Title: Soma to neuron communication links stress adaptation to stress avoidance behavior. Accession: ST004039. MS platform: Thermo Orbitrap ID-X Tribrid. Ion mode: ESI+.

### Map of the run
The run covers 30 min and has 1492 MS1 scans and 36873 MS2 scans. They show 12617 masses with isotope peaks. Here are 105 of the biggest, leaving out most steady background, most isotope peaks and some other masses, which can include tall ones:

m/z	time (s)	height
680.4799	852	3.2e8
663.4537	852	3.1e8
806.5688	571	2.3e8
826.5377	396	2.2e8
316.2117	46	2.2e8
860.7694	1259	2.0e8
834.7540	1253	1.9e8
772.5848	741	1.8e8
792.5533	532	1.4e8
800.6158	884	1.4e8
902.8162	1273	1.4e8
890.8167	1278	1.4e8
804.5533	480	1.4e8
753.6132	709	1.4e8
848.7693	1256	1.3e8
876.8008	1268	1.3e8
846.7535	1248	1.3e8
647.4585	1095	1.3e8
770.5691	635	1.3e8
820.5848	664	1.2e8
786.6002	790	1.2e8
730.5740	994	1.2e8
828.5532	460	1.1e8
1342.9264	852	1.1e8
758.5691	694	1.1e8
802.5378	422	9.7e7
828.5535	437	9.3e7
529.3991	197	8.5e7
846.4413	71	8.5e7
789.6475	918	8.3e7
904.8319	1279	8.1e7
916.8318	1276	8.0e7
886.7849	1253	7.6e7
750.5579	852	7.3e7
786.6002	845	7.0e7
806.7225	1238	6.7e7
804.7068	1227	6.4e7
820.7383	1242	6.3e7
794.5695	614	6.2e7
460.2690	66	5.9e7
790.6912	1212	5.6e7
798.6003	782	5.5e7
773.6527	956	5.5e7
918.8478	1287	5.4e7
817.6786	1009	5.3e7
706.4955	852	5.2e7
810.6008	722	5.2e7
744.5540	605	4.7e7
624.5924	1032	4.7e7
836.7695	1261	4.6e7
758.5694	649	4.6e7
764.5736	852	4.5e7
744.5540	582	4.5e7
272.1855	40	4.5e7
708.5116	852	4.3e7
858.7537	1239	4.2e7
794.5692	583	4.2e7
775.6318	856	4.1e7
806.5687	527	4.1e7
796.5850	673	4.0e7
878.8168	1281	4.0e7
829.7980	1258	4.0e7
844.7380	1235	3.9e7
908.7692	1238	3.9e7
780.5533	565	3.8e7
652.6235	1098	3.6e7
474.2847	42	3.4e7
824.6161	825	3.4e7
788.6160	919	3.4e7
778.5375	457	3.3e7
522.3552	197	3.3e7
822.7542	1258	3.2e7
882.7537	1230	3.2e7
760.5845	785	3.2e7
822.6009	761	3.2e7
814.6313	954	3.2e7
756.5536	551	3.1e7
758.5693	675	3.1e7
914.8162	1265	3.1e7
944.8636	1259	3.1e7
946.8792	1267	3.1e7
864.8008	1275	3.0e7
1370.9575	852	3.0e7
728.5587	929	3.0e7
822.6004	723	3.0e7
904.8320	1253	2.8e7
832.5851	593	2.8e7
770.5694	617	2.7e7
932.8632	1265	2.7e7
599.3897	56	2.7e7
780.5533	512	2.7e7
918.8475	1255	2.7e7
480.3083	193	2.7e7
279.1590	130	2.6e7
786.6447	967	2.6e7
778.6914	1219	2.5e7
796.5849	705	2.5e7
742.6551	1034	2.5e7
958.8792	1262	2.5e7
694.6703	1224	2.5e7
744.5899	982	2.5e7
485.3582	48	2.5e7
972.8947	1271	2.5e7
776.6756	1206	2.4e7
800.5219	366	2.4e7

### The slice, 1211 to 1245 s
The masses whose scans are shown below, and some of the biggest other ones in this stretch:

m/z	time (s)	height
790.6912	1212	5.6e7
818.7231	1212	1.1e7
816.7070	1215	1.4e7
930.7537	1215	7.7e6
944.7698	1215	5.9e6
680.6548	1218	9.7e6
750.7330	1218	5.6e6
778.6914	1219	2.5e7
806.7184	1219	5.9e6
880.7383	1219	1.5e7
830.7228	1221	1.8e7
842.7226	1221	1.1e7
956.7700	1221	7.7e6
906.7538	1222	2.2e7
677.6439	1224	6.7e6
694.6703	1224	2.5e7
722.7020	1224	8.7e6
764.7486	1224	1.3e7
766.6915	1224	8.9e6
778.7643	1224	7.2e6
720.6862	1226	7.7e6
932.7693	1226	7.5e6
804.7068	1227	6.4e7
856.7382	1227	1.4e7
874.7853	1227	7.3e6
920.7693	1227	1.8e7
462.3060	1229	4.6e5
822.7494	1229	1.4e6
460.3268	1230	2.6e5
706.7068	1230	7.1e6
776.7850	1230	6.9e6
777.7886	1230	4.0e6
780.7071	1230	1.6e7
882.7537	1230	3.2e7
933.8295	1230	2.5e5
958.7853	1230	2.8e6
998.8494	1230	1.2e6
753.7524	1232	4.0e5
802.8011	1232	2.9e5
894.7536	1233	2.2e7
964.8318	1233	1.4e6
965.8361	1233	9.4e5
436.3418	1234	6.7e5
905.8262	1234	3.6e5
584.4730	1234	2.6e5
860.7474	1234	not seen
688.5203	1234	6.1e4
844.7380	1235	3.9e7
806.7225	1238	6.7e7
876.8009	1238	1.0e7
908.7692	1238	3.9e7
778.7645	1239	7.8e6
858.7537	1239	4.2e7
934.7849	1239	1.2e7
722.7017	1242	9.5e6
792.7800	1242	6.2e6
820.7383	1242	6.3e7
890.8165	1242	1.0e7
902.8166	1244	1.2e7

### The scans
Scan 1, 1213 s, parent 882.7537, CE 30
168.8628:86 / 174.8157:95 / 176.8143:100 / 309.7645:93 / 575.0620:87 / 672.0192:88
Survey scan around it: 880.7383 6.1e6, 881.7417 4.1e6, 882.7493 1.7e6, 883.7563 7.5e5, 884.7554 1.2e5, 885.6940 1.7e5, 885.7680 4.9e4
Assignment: Ion formula probably C56H100NO6+. This scan alone may not settle the call. Much of the strong signal is not assigned to this ion.

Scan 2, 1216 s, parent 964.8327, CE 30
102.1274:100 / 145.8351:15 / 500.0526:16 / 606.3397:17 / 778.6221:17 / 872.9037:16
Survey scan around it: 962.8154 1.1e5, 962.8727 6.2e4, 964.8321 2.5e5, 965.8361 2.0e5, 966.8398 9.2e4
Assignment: Ion formula probably C62H110NO6+. (p = 0.82)

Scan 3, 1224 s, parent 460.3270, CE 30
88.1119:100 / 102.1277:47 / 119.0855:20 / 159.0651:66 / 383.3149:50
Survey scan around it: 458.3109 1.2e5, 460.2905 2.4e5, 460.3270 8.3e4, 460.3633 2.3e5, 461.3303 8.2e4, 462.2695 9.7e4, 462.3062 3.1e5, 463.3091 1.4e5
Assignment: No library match. No formula scored well. Fragments with one fitting formula: 159.0651 C7H11O4+, 119.0855 C9H11+, 102.1277 C6H16N+, 88.1119 C5H14N+. The spectrum may be mixed.

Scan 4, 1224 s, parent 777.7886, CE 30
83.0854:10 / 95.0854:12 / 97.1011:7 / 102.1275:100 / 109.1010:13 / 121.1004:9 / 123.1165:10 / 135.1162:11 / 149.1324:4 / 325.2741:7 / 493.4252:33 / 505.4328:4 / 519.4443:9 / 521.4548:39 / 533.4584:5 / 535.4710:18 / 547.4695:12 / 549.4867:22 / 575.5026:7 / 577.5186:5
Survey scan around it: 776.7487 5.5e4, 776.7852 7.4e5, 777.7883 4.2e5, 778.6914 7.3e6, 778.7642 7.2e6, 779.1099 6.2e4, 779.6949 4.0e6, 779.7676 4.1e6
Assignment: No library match. No formula scored well. Fragments with one fitting formula: 135.1162 C10H15+, 123.1165 C9H15+, 109.1010 C8H13+, 102.1275 C6H16N+, 97.1011 C7H13+, 95.0854 C7H11+, 83.0854 C6H11+.

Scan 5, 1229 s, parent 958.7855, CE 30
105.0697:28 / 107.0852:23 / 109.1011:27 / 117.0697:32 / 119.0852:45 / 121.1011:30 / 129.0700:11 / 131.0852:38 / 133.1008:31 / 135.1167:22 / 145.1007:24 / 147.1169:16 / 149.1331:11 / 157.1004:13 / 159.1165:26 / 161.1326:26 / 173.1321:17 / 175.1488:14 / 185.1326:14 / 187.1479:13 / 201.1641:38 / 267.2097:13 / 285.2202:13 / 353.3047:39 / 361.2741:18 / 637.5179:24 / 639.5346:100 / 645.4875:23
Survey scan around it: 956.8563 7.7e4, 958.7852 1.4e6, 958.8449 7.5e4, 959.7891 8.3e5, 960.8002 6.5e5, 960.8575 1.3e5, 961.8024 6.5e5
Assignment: Level 3: TG 59:10 | C62H100O6 | [M+NH4]+.
Fragment ions:
105.0697 C8H9+
107.0852 C8H11+
109.1011 C8H13+
117.0697 C9H9+
119.0852 C9H11+
121.1011 C9H13+
129.0700 C10H9+
131.0852 C10H11+
133.1008 C10H13+
135.1167 C10H15+
145.1007 C11H13+
147.1169 C11H15+
149.1331 C11H17+
157.1004 C12H13+
159.1165 C12H15+
161.1326 C12H17+
173.1321 C13H17+
175.1488 C13H19+
185.1326 C14H17+
187.1479 C14H19+
201.1641 C15H21+
267.2097 C20H27+
285.2202 C20H29O+
353.3047 C22H41O3+
361.2741 C23H37O3+
637.5179 C42H69O4+
639.5346 C42H71O4+
645.4875 C43H65O4+

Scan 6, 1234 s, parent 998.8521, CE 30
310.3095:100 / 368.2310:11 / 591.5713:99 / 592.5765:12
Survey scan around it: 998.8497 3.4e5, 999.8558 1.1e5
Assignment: C59H117NO8P+; most likely C59H116NO8P as [M+H]+. No structure assigned. (p = 0.86).
Ranked candidates for C59H116NO8P [M+H]+:
CCCCCCC=CCCCCCCCCCC(=O)OC(COCCCCCCCCCCCCCCCCCC)COP(=O)(O)OCCNC(=O)CCCCCCCCCCCCCCCCC, p=13%
other, p=87%
Fragment ions:
310.3095 C20H40NO+
591.5713 C39H75O3+

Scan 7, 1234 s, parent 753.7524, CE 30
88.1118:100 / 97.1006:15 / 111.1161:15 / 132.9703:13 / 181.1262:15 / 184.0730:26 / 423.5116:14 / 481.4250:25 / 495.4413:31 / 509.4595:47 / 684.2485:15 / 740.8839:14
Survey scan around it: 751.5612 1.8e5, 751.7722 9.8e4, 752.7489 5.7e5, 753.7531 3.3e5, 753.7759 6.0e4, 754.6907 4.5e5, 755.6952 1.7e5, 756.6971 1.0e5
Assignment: Ion formula probably C48H98NO4+. What was isolated is the M+1 isotope of that ion.

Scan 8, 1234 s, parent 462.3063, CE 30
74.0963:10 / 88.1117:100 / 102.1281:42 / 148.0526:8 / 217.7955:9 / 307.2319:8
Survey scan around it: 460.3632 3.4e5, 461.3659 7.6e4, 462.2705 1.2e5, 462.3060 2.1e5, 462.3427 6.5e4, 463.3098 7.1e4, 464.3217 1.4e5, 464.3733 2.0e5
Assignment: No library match. No formula scored well. Fragments with one fitting formula: 88.1117 C5H14N+, 74.0963 C4H12N+.

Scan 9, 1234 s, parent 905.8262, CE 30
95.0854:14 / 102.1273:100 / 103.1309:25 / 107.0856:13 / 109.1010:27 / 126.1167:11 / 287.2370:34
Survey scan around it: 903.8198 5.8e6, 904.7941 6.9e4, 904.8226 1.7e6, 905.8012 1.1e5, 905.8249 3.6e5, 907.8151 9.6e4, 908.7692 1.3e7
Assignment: Ion formula probably C56H109N2O6+. Another ion of the same compound would help confirm this. (p = 0.75).
Fragment ions:
95.0854 C7H11+
102.1273 C6H16N+
107.0856 C8H11+
109.1010 C8H13+
287.2370 C20H31O+

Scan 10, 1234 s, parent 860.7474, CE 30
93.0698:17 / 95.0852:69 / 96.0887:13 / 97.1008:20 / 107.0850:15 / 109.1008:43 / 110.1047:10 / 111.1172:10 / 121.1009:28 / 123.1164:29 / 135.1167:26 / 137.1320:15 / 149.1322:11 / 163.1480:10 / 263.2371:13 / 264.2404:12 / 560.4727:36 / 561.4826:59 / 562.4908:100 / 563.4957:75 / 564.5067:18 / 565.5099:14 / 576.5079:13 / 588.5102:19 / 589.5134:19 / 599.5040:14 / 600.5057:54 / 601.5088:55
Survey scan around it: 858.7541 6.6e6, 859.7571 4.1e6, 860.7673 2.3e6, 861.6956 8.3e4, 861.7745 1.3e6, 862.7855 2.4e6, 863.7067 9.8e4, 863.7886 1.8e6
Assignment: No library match. No formula scored well. Fragments with one fitting formula: 163.1480 C12H19+, 149.1322 C11H17+, 137.1320 C10H17+, 135.1167 C10H15+, 123.1164 C9H15+, 121.1009 C9H13+, 109.1008 C8H13+, 107.0850 C8H11+, 97.1008 C7H13+, 95.0852 C7H11+, 93.0698 C7H9+.

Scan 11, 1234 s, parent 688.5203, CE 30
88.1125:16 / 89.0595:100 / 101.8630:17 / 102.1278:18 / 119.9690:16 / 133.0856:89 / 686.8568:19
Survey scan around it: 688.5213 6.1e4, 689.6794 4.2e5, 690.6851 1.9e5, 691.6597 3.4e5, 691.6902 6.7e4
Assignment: C34H74NO12+; most likely C34H70O12 as [M+NH4]+. No structure assigned. (p = 0.74).
Ranked candidates for C34H70O12 [M+NH4]+:
CCCCCCCCCCCCOCCOCCOCCOCCOCCOCCOCCOCCOCCOCCOCCO, p=20%
CCCCCCCOCCOCCOCCOCCOCCOCCOCCOCCOCCOCCOCCOCCCCC, p=4%
CCCCCCOCCOCCOCCOCCOCCOCCOCCOCCOCCOCCOCCOCCCCCC, p=3%
other, p=73%
Fragment ions:
89.0595 C4H9O2+
133.0856 C6H13O3+

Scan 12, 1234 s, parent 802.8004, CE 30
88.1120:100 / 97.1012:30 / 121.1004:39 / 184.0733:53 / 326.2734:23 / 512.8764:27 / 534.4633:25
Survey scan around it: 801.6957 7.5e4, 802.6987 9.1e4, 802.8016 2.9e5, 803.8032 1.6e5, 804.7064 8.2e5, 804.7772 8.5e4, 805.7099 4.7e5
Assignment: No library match. No formula scored well. Fragments with one fitting formula: 97.1012 C7H13+, 88.1120 C5H14N+.

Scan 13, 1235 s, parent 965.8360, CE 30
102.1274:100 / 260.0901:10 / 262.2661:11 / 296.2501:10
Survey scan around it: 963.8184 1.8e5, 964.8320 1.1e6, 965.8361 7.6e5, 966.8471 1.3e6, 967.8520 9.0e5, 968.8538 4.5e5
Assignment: Ion formula probably C62H110NO6+. What was isolated is the M+1 isotope of that ion. (p = 0.71)

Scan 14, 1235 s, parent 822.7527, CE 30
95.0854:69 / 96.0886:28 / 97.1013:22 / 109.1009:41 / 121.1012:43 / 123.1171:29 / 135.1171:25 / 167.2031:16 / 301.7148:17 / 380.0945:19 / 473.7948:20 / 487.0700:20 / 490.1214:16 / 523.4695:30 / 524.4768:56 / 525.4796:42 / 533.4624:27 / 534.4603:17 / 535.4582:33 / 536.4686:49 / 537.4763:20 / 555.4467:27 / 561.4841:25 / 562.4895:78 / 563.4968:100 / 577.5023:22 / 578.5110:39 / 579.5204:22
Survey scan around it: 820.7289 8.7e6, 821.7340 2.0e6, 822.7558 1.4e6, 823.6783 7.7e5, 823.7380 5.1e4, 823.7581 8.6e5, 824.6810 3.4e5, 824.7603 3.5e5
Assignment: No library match. No formula scored well. Fragments with one fitting formula: 123.1171 C9H15+, 121.1012 C9H13+, 109.1009 C8H13+, 97.1013 C7H13+, 95.0854 C7H11+.

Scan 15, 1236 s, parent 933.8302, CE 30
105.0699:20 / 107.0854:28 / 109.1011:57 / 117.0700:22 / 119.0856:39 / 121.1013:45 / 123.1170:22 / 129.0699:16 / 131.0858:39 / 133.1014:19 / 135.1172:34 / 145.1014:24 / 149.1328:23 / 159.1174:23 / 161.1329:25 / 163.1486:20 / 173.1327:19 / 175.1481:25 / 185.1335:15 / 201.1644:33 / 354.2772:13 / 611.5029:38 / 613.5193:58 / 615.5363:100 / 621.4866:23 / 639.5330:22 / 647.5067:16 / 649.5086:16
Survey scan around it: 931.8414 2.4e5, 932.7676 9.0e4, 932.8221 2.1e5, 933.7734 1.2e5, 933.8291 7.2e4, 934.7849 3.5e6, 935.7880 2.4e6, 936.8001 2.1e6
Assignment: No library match. No formula scored well. Fragments with one fitting formula: 173.1327 C13H17+, 145.1014 C11H13+, 133.1014 C10H13+, 131.0858 C10H11+, 129.0699 C10H9+, 123.1170 C9H15+, 121.1013 C9H13+, 119.0856 C9H11+, 117.0700 C9H9+, 109.1011 C8H13+, 107.0854 C8H11+, 105.0699 C8H9+. The spectrum may be mixed.

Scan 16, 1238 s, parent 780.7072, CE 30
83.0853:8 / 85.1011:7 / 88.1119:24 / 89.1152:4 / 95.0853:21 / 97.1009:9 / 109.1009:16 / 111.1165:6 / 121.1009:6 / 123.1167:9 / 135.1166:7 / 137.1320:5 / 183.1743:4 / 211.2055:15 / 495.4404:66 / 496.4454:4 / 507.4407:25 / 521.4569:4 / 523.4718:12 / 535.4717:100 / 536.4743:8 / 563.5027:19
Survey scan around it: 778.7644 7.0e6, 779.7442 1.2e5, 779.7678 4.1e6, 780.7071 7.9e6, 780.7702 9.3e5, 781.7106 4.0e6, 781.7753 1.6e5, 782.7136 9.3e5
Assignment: Composition C48H94NO6+; not identified further. (p = 1.00).
Fragment ions:
83.0853 C6H11+
85.1011 C6H13+
95.0853 C7H11+
97.1009 C7H13+
109.1009 C8H13+
111.1165 C8H15+
121.1009 C9H13+
123.1167 C9H15+
135.1166 C10H15+
137.1320 C10H17+
183.1743 C12H23O+
211.2055 C14H27O+
495.4404 C31H59O4+
507.4407 C32H59O4+
521.4569 C33H61O4+
523.4718 C33H63O4+
535.4717 C34H63O4+
563.5027 C36H67O4+

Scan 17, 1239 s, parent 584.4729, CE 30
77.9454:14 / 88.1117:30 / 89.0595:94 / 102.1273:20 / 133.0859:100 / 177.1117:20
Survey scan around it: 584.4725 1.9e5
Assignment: Composition C30H66NO9+; not identified further. (p = 0.97).
Fragment ions:
89.0595 C4H9O2+
133.0859 C6H13O3+
177.1117 C8H17O4+

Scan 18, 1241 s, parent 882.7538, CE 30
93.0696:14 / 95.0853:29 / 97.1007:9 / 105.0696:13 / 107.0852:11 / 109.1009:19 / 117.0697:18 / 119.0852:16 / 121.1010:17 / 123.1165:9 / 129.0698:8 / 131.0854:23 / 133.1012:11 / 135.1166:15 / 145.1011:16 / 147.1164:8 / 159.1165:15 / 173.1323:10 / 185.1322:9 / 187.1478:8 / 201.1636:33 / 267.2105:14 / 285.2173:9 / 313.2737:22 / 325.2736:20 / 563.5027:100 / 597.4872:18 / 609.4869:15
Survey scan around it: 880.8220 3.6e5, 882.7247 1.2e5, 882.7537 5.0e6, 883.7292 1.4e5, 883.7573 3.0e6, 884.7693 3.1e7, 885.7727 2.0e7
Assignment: Ion formula probably C56H100NO6+.
Fragment ions:
93.0696 C7H9+
95.0853 C7H11+
97.1007 C7H13+
105.0696 C8H9+
107.0852 C8H11+
109.1009 C8H13+
117.0697 C9H9+
119.0852 C9H11+
121.1010 C9H13+
123.1165 C9H15+
129.0698 C10H9+
131.0854 C10H11+
133.1012 C10H13+
135.1166 C10H15+
145.1011 C11H13+
147.1164 C11H15+
159.1165 C12H15+
173.1323 C13H17+
185.1322 C14H17+
187.1478 C14H19+
201.1636 C15H21+
267.2105 C20H27+
313.2737 C19H37O3+
325.2736 C20H37O3+
563.5027 C36H67O4+
597.4872 C39H65O4+
609.4869 C40H65O4+

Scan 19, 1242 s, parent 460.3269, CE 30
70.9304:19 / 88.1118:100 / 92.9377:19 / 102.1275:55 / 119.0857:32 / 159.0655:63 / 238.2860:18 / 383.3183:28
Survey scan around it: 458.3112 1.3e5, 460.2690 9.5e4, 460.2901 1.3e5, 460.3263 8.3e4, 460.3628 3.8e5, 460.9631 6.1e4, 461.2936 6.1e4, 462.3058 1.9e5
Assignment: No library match. No formula scored well. Fragments with one fitting formula: 119.0857 C9H11+, 102.1275 C6H16N+, 88.1118 C5H14N+. The spectrum may be mixed.

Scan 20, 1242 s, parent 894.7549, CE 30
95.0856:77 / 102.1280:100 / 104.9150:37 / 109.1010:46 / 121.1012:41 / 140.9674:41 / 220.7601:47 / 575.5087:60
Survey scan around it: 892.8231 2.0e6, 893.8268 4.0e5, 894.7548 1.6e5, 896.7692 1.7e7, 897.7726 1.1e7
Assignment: Ion formula probably C57H100NO6+. (p = 0.78).
Fragment ions:
95.0856 C7H11+
109.1010 C8H13+
121.1012 C9H13+

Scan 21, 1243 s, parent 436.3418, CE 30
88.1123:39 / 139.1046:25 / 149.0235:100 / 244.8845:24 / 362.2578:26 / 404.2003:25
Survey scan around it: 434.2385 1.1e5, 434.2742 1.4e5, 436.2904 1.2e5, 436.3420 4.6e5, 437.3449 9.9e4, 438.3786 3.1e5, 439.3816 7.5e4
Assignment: Ion formula probably C26H46NO4+. (p = 0.71). Likely class: Benzene and substituted derivatives.
Fragment ions:
149.0235 C8H5O3+

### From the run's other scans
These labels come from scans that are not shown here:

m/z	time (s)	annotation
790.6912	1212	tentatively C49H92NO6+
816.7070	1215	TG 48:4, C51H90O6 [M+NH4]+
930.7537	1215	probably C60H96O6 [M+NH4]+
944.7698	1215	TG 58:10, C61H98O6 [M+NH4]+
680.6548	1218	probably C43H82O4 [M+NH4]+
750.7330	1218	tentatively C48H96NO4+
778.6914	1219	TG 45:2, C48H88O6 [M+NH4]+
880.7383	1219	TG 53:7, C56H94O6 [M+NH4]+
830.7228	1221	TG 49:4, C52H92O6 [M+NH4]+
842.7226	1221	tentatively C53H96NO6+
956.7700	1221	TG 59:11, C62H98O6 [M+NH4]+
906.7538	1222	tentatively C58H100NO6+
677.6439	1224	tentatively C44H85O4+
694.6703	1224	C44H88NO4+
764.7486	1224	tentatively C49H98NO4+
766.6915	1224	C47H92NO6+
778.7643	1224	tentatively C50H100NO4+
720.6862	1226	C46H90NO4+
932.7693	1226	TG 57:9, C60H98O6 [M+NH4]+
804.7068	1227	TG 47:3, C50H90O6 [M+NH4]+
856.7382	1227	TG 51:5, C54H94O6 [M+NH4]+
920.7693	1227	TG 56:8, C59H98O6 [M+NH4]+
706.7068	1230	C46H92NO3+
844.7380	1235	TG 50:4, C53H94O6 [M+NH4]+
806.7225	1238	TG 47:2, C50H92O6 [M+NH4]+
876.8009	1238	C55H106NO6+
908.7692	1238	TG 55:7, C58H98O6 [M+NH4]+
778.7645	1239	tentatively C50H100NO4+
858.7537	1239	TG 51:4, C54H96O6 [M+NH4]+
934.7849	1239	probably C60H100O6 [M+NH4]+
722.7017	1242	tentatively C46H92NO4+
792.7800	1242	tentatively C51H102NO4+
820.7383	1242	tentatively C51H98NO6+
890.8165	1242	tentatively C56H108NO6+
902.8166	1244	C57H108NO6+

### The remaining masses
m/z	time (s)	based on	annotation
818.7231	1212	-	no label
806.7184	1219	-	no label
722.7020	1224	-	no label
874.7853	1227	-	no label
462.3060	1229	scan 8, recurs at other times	no label (perhaps background, or a peak's tail)
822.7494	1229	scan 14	no label
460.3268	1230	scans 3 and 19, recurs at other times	no label (perhaps background, or a peak's tail)
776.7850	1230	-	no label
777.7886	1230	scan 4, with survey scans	probably an isotope peak of 776.7850
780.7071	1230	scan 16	C48H94NO6+
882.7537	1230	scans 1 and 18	tentatively C56H100NO6+ (the spectrum may be mixed)
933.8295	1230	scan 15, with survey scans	probably an isotope peak of 932.8248
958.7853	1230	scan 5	TG 59:10, C62H100O6 [M+NH4]+
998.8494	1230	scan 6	probably C59H116NO8P [M+H]+
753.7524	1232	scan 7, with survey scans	probably an isotope peak of 752.7488
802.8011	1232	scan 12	no label
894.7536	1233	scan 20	tentatively C57H100NO6+
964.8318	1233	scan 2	tentatively C62H110NO6+
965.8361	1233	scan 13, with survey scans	probably an isotope peak of 964.8318
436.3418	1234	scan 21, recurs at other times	tentatively C26H46NO4+ (perhaps background, or a peak's tail)
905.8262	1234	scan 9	tentatively C56H109N2O6+
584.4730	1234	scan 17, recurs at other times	C30H66NO9+ (perhaps background, or a peak's tail)
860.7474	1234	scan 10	no label
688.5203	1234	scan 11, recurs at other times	probably C34H70O12 [M+NH4]+ (perhaps background, or a peak's tail)